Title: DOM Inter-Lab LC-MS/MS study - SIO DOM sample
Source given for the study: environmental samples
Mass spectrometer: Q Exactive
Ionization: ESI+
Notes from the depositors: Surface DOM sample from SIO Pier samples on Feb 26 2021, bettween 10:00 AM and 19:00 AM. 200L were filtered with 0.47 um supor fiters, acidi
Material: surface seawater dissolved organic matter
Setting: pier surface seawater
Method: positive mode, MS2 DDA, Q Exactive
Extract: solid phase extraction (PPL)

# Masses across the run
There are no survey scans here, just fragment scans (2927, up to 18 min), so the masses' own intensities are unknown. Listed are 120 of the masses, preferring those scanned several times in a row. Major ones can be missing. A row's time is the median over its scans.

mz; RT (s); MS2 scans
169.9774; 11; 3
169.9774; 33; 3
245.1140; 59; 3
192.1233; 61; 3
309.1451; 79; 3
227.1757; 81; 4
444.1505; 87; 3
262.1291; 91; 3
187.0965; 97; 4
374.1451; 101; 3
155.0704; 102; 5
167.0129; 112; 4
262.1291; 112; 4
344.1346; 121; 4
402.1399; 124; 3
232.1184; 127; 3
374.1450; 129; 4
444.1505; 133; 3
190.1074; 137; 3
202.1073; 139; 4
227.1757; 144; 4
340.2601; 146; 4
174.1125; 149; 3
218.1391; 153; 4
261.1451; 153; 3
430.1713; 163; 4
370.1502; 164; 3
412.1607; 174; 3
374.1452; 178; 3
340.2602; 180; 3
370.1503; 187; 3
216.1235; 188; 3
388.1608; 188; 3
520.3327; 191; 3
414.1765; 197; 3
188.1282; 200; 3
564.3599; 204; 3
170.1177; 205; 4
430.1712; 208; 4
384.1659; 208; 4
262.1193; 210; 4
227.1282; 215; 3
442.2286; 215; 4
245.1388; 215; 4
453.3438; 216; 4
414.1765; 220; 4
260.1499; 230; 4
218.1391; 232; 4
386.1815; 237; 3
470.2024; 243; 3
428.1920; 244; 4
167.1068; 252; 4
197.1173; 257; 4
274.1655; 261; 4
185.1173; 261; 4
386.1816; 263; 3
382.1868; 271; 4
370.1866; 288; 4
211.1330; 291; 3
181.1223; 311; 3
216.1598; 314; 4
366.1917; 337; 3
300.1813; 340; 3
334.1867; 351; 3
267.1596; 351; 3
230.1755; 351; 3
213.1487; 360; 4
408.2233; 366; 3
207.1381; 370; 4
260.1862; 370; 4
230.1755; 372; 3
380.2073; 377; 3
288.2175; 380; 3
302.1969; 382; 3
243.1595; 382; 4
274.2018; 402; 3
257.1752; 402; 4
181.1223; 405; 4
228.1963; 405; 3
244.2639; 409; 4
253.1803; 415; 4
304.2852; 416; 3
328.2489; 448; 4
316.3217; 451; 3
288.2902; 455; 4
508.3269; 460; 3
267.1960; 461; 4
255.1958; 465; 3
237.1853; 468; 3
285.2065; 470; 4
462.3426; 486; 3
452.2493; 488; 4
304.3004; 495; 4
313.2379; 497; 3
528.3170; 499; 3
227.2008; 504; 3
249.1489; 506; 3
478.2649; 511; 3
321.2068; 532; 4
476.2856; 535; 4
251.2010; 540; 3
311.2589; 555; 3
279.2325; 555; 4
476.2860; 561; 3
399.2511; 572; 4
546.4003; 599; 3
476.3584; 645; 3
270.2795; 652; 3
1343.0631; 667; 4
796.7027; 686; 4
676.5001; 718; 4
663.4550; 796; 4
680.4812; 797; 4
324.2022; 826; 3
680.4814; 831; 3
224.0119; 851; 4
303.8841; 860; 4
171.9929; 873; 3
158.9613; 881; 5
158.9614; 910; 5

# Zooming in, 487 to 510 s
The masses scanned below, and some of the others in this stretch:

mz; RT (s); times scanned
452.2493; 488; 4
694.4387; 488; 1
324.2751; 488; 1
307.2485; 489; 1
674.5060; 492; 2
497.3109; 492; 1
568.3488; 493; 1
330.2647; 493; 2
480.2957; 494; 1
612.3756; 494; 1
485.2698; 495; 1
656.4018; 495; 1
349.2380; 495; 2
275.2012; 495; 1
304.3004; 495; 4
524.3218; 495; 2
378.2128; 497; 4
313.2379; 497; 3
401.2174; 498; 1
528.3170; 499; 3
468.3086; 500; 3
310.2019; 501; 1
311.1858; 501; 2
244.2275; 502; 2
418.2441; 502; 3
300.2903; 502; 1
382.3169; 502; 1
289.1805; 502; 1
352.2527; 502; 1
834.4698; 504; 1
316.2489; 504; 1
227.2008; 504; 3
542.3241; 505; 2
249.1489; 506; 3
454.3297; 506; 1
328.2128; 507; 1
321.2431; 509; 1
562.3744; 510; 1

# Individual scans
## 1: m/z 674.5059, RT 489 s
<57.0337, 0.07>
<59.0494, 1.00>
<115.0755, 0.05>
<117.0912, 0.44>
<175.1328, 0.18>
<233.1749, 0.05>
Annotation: C33H68O12, seen as [M+NH4]+; assigned to PPG (11), CC(O)COC(C)COC(C)COC(C)COC(C)COC(C)COC(C)COC(C)COC(C)COC(C)COC(C)CO. Likely class: Organooxygen compounds.
Possible structures for C33H68O12 [M+NH4]+ (probability):
- PPG (11), CC(O)COC(C)COC(C)COC(C)COC(C)COC(C)COC(C)COC(C)COC(C)COC(C)COC(C)CO (0.94)
- none of these (0.06)
Peaks:
- 57.0337: C3H5O+
- 59.0494: C3H7O+
- 115.0755: C6H11O2+
- 117.0912: C6H13O2+
- 175.1328: C9H19O3+
- 233.1749: C12H25O4+

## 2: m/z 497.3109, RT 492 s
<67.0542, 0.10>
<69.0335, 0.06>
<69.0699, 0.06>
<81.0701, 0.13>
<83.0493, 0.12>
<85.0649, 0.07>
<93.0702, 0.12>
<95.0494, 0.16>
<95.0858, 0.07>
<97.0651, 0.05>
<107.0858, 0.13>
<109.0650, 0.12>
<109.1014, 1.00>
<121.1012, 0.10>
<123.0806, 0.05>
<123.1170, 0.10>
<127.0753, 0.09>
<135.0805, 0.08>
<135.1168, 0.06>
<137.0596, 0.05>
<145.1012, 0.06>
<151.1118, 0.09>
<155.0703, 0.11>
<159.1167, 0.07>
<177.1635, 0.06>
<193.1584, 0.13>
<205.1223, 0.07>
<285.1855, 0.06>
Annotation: Ion C27H45O8+, likely [M+H]+ of C27H44O8; structure open.
Peaks:
- 67.0542: C5H7+
- 69.0335: C4H5O+
- 69.0699: C5H9+
- 81.0701: C6H9+
- 83.0493: C5H7O+
- 85.0649: C5H9O+
- 93.0702: C7H9+
- 95.0494: C6H7O+
- 95.0858: C7H11+
- 97.0651: C6H9O+
- 107.0858: C8H11+
- 109.0650: C7H9O+
- 109.1014: C8H13+
- 123.1170: C9H15+
- 127.0753: C7H11O2+
- 135.0805: C9H11O+
- 135.1168: C10H15+
- 137.0596: C8H9O2+
- 145.1012: C11H13+
- 151.1118: C10H15O+
- 155.0703: C8H11O3+
- 159.1167: C12H15+
- 177.1635: C13H21+
- 193.1584: C13H21O+
- 205.1223: C13H17O2+

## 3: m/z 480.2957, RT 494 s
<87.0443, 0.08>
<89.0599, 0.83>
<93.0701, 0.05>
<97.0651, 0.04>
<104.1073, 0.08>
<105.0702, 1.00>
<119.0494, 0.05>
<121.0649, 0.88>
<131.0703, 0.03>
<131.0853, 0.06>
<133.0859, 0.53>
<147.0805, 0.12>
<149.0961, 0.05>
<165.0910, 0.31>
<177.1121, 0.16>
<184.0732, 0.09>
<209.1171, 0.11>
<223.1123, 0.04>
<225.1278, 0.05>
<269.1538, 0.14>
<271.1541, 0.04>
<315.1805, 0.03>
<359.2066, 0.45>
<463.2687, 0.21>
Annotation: Ion C26H42NO7+, likely [M+NH4]+ of C26H38O7; structure open.
Peaks:
- 87.0443: C4H7O2+
- 93.0701: C7H9+
- 97.0651: C6H9O+
- 105.0702: C8H9+
- 119.0494: C8H7O+
- 121.0649: C8H9O+
- 131.0853: C10H11+
- 147.0805: C10H11O+
- 149.0961: C10H13O+
- 165.0910: C10H13O2+
- 209.1171: C12H17O3+
- 225.1278: C16H17O+
- 271.1541: C14H23O5+
- 359.2066: C18H31O7+
- 463.2687: C26H39O7+ (loss of NH3)

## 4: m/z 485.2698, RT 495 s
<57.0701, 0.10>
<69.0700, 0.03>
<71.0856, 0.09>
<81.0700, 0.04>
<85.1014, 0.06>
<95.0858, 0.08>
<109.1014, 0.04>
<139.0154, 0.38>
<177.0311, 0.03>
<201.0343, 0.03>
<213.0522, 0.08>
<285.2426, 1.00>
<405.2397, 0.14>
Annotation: Low-mass fragments fit 95.0858 C7H11+, 85.1014 C6H13+, 71.0856 C5H11+, 57.0701 C4H9+. No confident formula. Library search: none.

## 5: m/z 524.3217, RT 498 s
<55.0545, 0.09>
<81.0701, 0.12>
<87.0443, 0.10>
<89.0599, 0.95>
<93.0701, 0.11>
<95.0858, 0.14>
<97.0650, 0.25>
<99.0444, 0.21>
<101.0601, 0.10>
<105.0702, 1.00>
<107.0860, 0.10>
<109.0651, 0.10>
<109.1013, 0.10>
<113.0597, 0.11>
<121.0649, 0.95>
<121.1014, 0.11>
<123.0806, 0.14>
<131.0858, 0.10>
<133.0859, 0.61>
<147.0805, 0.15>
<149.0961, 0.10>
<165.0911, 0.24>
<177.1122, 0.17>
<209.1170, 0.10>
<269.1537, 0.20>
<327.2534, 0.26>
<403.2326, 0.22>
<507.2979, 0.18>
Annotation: Ion formula probably C28H46NO8+.
Peaks:
- 55.0545: C4H7+
- 81.0701: C6H9+
- 87.0443: C4H7O2+
- 93.0701: C7H9+
- 95.0858: C7H11+
- 97.0650: C6H9O+
- 99.0444: C5H7O2+
- 101.0601: C5H9O2+
- 105.0702: C8H9+
- 107.0860: C8H11+
- 109.0651: C7H9O+
- 109.1013: C8H13+
- 113.0597: C6H9O2+
- 121.0649: C8H9O+
- 131.0858: C10H11+
- 147.0805: C10H11O+
- 149.0961: C10H13O+
- 165.0911: C10H13O2+
- 209.1170: C12H17O3+
- 269.1537: C18H21O2+
- 327.2534: C19H35O4+
- 403.2326: C20H35O8+
- 507.2979: C28H43O8+ (loss of NH3)

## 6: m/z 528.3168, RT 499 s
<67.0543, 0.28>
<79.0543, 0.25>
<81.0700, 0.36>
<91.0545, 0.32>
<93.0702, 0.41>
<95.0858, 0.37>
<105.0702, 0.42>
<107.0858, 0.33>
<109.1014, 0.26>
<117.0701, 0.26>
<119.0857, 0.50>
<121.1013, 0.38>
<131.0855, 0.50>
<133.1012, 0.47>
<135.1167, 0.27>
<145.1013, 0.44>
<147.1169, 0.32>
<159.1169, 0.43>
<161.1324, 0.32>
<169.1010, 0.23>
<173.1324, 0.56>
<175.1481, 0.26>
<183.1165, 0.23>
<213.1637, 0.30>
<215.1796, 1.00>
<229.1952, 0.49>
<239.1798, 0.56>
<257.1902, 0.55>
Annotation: Ion formula probably C27H46NO9+.
Peaks:
- 67.0543: C5H7+
- 79.0543: C6H7+
- 81.0700: C6H9+
- 91.0545: C7H7+
- 93.0702: C7H9+
- 95.0858: C7H11+
- 105.0702: C8H9+
- 107.0858: C8H11+
- 109.1014: C8H13+
- 117.0701: C9H9+
- 119.0857: C9H11+
- 131.0855: C10H11+
- 133.1012: C10H13+
- 135.1167: C10H15+
- 145.1013: C11H13+
- 147.1169: C11H15+
- 159.1169: C12H15+
- 161.1324: C12H17+
- 169.1010: C13H13+
- 173.1324: C13H17+
- 175.1481: C13H19+
- 183.1165: C14H15+
- 213.1637: C16H21+
- 215.1796: C16H23+
- 229.1952: C17H25+
- 239.1798: C18H23+
- 257.1902: C18H25O+

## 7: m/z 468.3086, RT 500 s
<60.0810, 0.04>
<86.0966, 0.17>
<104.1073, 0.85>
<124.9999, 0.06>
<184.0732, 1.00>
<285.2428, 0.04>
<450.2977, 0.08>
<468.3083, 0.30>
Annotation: Fragments are those of a lysophosphatidylcholine. Mass fits LPC 14:0, C22H46NO7P, as [M+H]+.
Peaks:
- 60.0810: C3H10N+
- 86.0966: C5H12N+
- 104.1073: C5H14NO+
- 124.9999: C2H6O4P+
- 184.0732: C5H15NO4P+
- 450.2977: C22H45NO6P+ (loss of H2O)
- 468.3083: precursor

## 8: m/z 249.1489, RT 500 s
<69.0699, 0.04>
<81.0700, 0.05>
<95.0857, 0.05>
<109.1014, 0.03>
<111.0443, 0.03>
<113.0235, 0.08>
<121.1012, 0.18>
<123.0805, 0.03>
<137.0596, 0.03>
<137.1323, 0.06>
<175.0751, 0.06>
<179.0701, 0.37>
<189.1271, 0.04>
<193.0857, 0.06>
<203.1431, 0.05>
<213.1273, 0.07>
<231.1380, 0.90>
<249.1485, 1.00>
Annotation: Ion C15H21O3+, likely [M+H]+ of C15H20O3; structure open.
Peaks:
- 81.0700: C6H9+
- 95.0857: C7H11+
- 113.0235: C5H5O3+
- 137.1323: C10H17+
- 175.0751: C11H11O2+ (loss of C4H10O)
- 179.0701: C10H11O3+ (loss of C5H10)
- 189.1271: C13H17O+ (loss of C2H4O2)
- 193.0857: C11H13O3+ (loss of C4H8)
- 203.1431: C14H19O+ (loss of CH2O2)
- 213.1273: C15H17O+ (loss of 2 H2O)
- 231.1380: C15H19O2+ (loss of H2O)
- 249.1485: precursor

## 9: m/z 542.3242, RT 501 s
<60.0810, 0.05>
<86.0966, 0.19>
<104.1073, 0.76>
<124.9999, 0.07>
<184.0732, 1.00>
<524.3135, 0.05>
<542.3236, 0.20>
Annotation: Level 3: LPC 20:5 | C28H48NO7P | [M+H]+. Double-bond position and branching are not determined.
Peaks:
- 60.0810: C3H10N+
- 86.0966: C5H12N+
- 104.1073: C5H14NO+
- 124.9999: C2H6O4P+
- 184.0732: C5H15NO4P+
- 524.3135: C28H47NO6P+ (loss of H2O)
- 542.3236: precursor

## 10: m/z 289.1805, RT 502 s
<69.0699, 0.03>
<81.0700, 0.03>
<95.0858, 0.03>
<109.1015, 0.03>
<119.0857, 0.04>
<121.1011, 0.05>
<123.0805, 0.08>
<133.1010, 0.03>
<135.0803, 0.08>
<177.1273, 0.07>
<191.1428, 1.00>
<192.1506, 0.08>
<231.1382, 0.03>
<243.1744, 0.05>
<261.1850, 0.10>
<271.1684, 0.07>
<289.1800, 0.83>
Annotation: Ion formula C18H25O3+; adduct and structure open.
Peaks:
- 135.0803: C9H11O+
- 177.1273: C12H17O+
- 191.1428: C13H19O+ (loss of C5H6O2)
- 243.1744: C17H23O+ (loss of CH2O2)
- 261.1850: C17H25O2+ (loss of CO)
- 271.1684: C18H23O2+ (loss of H2O)
- 289.1800: precursor

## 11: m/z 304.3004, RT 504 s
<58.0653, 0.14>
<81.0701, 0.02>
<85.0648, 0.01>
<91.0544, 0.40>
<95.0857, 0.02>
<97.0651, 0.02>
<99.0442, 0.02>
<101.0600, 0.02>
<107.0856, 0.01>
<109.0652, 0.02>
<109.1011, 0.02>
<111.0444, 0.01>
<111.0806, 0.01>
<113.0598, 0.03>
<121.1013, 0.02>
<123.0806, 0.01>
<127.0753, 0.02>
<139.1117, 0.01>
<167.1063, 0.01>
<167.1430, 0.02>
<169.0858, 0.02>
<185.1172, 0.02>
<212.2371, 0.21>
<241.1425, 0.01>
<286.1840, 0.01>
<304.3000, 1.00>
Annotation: [M]+ of C21H38N: Benzododecinium, CCCCCCCCCCCC[N+](C)(C)Cc1ccccc1, or an isomer much like it. Likely class: Benzene and substituted derivatives.
Peaks:
- 58.0653: C3H8N+
- 81.0701: C6H9+
- 91.0544: C7H7+
- 95.0857: C7H11+
- 109.1011: C8H13+
- 212.2371: C14H30N+ (loss of C7H8)
- 304.3000: precursor

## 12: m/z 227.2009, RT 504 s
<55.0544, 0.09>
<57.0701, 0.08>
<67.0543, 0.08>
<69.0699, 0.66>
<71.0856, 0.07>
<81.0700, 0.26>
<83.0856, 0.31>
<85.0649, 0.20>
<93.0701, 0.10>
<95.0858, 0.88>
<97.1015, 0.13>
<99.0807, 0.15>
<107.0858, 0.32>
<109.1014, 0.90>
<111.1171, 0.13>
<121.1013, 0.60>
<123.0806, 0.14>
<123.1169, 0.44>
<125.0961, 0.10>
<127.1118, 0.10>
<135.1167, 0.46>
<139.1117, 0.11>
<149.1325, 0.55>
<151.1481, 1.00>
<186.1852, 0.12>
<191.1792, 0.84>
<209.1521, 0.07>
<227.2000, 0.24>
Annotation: Ion formula C14H27O2+; adduct and structure open.
Peaks:
- 55.0544: C4H7+
- 57.0701: C4H9+
- 67.0543: C5H7+
- 69.0699: C5H9+
- 71.0856: C5H11+
- 81.0700: C6H9+
- 83.0856: C6H11+
- 85.0649: C5H9O+
- 93.0701: C7H9+
- 95.0858: C7H11+
- 97.1015: C7H13+
- 99.0807: C6H11O+
- 107.0858: C8H11+
- 109.1014: C8H13+
- 111.1171: C8H15+
- 123.1169: C9H15+
- 125.0961: C8H13O+
- 127.1118: C8H15O+
- 139.1117: C9H15O+ (loss of C5H12O)
- 149.1325: C11H17+
- 151.1481: C11H19+ (loss of C3H8O2)
- 191.1792: C14H23+ (loss of 2 H2O)
- 227.2000: precursor

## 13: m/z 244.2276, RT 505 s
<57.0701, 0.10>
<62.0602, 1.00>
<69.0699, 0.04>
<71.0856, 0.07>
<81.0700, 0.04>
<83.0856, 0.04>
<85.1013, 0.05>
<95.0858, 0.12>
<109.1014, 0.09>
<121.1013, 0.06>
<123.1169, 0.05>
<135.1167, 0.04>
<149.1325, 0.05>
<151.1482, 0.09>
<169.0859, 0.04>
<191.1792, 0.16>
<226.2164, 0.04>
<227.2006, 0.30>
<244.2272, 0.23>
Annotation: Lipid: NAE 12:0 (C14H29NO2, [M+H]+). Branching and the place of the chain on the backbone are not determined.
Peaks:
- 57.0701: C4H9+
- 62.0602: C2H8NO+
- 69.0699: C5H9+
- 71.0856: C5H11+
- 83.0856: C6H11+
- 85.1013: C6H13+
- 95.0858: C7H11+
- 109.1014: C8H13+
- 123.1169: C9H15+
- 149.1325: C11H17+
- 151.1482: C11H19+
- 191.1792: C14H23+ (loss of 2 H2O + NH3)
- 226.2164: C14H28NO+ (loss of H2O)
- 227.2006: C14H27O2+ (loss of NH3)
- 244.2272: precursor

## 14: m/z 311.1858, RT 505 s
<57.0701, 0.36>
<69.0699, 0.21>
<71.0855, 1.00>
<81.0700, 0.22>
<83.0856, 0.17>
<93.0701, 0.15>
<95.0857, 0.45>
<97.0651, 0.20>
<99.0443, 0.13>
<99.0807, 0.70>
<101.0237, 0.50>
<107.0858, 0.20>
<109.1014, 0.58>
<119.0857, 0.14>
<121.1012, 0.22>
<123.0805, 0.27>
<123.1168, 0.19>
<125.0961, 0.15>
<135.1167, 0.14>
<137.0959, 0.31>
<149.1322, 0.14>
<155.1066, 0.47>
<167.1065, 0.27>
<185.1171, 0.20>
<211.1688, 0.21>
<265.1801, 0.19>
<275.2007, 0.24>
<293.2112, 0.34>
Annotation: Ion formula probably C17H27O5+.
Peaks:
- 57.0701: C4H9+
- 69.0699: C5H9+
- 71.0855: C5H11+
- 81.0700: C6H9+
- 83.0856: C6H11+
- 93.0701: C7H9+
- 95.0857: C7H11+
- 97.0651: C6H9O+
- 99.0443: C5H7O2+
- 99.0807: C6H11O+
- 101.0237: C4H5O3+
- 107.0858: C8H11+
- 109.1014: C8H13+
- 119.0857: C9H11+
- 123.1168: C9H15+
- 125.0961: C8H13O+
- 135.1167: C10H15+
- 137.0959: C9H13O+
- 149.1322: C11H17+
- 155.1066: C9H15O2+
- 167.1065: C10H15O2+
- 185.1171: C10H17O3+
- 211.1688: C13H23O2+
- 265.1801: C16H25O3+ (loss of CH2O2)

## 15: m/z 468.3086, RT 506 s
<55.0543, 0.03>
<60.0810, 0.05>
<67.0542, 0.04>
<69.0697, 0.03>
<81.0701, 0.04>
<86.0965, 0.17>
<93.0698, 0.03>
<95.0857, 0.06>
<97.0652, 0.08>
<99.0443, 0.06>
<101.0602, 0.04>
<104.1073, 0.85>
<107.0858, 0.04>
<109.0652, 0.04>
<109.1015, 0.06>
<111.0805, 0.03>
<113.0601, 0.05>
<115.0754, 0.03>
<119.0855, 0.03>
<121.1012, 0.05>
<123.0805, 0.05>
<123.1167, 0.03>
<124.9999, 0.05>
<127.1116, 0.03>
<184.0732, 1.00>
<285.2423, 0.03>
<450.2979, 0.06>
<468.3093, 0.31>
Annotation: lysophosphatidylcholine; LPC 14:0; C22H46NO7P; [M+H]+.
Peaks:
- 60.0810: C3H10N+
- 81.0701: C6H9+
- 86.0965: C5H12N+
- 95.0857: C7H11+
- 97.0652: C6H9O+
- 99.0443: C5H7O2+
- 101.0602: C5H9O2+
- 104.1073: C5H14NO+
- 107.0858: C8H11+
- 109.1015: C8H13+
- 113.0601: C6H9O2+
- 124.9999: C2H6O4P+
- 184.0732: C5H15NO4P+
- 450.2979: C22H45NO6P+ (loss of H2O)
- 468.3093: precursor

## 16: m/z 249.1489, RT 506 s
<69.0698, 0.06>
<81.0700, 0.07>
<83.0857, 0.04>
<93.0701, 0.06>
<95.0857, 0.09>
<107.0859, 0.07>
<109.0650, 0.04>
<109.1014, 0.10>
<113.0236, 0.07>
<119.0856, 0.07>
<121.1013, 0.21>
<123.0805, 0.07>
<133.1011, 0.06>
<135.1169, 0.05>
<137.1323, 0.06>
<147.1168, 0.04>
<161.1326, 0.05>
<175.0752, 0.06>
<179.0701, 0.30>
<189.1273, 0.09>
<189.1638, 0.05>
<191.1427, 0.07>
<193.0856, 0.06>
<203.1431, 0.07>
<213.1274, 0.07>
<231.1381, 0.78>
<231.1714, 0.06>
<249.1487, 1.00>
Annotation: Ion C15H21O3+, likely [M+H]+ of C15H20O3; structure open.
Peaks:
- 69.0698: C5H9+
- 81.0700: C6H9+
- 83.0857: C6H11+
- 93.0701: C7H9+
- 95.0857: C7H11+
- 107.0859: C8H11+
- 109.0650: C7H9O+
- 109.1014: C8H13+
- 113.0236: C5H5O3+
- 119.0856: C9H11+
- 133.1011: C10H13+
- 135.1169: C10H15+
- 137.1323: C10H17+
- 147.1168: C11H15+
- 161.1326: C12H17+ (loss of C3H4O3)
- 175.0752: C11H11O2+ (loss of C4H10O)
- 179.0701: C10H11O3+ (loss of C5H10)
- 189.1273: C13H17O+ (loss of C2H4O2)
- 191.1427: C13H19O+ (loss of C2H2O2)
- 193.0856: C11H13O3+ (loss of C4H8)
- 203.1431: C14H19O+ (loss of CH2O2)
- 213.1274: C15H17O+ (loss of 2 H2O)
- 231.1381: C15H19O2+ (loss of H2O)
- 249.1487: precursor

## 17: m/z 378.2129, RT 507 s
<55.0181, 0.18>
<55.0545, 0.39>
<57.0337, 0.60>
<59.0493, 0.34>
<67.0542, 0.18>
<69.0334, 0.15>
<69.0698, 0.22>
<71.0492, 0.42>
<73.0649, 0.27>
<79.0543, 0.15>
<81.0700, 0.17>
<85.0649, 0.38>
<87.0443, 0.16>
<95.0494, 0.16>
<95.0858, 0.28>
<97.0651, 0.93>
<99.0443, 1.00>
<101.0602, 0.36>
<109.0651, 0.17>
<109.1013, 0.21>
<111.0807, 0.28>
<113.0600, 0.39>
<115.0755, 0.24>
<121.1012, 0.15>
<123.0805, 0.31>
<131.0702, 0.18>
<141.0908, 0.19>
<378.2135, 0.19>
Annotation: Ion formula C17H32NO8+; adduct and structure open.
Possible structures for C17H28O8 [M+NH4]+ (probability):
- C(OCC(COCC1CO1)(COCC1CO1)COCC1CO1)C1CO1 (0.23)
- none of these (0.77)
Peaks:
- 55.0181: C3H3O+
- 55.0545: C4H7+
- 57.0337: C3H5O+
- 59.0493: C3H7O+
- 67.0542: C5H7+
- 69.0334: C4H5O+
- 69.0698: C5H9+
- 71.0492: C4H7O+
- 73.0649: C4H9O+
- 79.0543: C6H7+
- 81.0700: C6H9+
- 85.0649: C5H9O+
- 87.0443: C4H7O2+
- 95.0494: C6H7O+
- 95.0858: C7H11+
- 97.0651: C6H9O+
- 99.0443: C5H7O2+
- 101.0602: C5H9O2+
- 109.0651: C7H9O+
- 109.1013: C8H13+
- 111.0807: C7H11O+
- 113.0600: C6H9O2+
- 115.0755: C6H11O2+
- 131.0702: C6H11O3+
- 141.0908: C8H13O2+
- 378.2135: precursor

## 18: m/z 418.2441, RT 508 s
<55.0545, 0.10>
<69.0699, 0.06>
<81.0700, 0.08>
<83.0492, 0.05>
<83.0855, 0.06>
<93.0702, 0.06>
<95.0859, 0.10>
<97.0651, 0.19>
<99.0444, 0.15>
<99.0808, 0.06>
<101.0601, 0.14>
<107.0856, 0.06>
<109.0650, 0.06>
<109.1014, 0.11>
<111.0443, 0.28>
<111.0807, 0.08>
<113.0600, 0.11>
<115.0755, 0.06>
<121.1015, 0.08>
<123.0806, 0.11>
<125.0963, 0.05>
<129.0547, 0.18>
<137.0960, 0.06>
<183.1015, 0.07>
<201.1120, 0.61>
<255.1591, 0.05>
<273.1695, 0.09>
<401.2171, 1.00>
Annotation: Ion formula C20H36NO8+; adduct and structure open.
Peaks:
- 55.0545: C4H7+
- 69.0699: C5H9+
- 81.0700: C6H9+
- 83.0492: C5H7O+
- 83.0855: C6H11+
- 93.0702: C7H9+
- 95.0859: C7H11+
- 97.0651: C6H9O+
- 99.0444: C5H7O2+
- 99.0808: C6H11O+
- 101.0601: C5H9O2+
- 107.0856: C8H11+
- 109.0650: C7H9O+
- 109.1014: C8H13+
- 111.0443: C6H7O2+
- 111.0807: C7H11O+
- 113.0600: C6H9O2+
- 115.0755: C6H11O2+
- 125.0963: C8H13O+
- 129.0547: C6H9O3+
- 137.0960: C9H13O+
- 183.1015: C10H15O3+
- 201.1120: C10H17O4+
- 255.1591: C14H23O4+
- 273.1695: C14H25O5+
- 401.2171: C20H33O8+ (loss of NH3)

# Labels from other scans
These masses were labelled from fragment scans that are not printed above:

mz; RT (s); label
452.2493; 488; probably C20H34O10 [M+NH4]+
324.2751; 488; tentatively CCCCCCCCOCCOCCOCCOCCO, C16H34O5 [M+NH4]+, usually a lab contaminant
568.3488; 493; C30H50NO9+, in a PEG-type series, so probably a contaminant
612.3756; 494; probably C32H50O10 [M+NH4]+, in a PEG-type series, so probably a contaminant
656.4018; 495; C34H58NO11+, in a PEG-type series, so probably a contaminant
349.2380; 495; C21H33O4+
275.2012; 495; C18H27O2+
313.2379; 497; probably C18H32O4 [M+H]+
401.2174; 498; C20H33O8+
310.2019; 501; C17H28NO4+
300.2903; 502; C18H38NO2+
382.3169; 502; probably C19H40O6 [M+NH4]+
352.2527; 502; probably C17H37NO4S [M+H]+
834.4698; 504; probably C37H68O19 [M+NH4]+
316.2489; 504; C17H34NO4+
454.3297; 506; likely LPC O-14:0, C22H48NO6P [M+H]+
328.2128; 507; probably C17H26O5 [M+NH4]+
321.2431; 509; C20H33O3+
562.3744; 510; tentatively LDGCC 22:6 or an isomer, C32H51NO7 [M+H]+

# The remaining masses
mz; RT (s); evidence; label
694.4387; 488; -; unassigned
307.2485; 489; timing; probably [M+H]+ of the molecule that gives 324.2751 (tentatively CCCCCCCCOCCOCCOCCOCCO), usually a lab contaminant
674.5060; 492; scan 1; PPG (11), C33H68O12 [M+NH4]+, usually a lab contaminant
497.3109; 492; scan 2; probably C27H44O8 [M+H]+
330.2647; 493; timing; probably [M+NH4]+ of the molecule that gives 313.2379 (C18H32O4)
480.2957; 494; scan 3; probably C26H38O7 [M+NH4]+, in a PEG-type series, so probably a contaminant
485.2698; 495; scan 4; unassigned
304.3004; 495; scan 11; Benzododecinium or an isomer, C21H38N [M]+, usually a lab contaminant
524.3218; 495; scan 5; tentatively C28H46NO8+, in a PEG-type series, so probably a contaminant
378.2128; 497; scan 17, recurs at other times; C17H32NO8+ (perhaps background, or a peak's tail)
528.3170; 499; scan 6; tentatively C27H46NO9+
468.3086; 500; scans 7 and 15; LPC 14:0, C22H46NO7P [M+H]+
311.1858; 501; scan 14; tentatively C17H27O5+
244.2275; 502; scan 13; NAE 12:0, C14H29NO2 [M+H]+
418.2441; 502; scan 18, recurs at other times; C20H36NO8+ (perhaps background, or a peak's tail)
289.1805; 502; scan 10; C18H25O3+
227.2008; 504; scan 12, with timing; probably [M+H-NH3]+ of the molecule that gives 244.2275 (NAE 12:0)
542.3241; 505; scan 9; LPC 20:5, C28H48NO7P [M+H]+
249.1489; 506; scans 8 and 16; probably C15H20O3 [M+H]+

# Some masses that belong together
- At 488 s, 2 masses probably come from one molecule, tentatively CCCCCCCCOCCOCCOCCOCCO (C16H34O5), usually a lab contaminant: 324.2751 [M+NH4]+ and 307.2485 [M+H]+.
- At 497 s, 2 masses probably come from one molecule, C18H32O4: 313.2379 [M+H]+ and 330.2647 [M+NH4]+.
- At 502 s, 2 masses probably come from one molecule, NAE 12:0 (C14H29NO2): 244.2275 [M+H]+ and 227.2008 [M+H-NH3]+.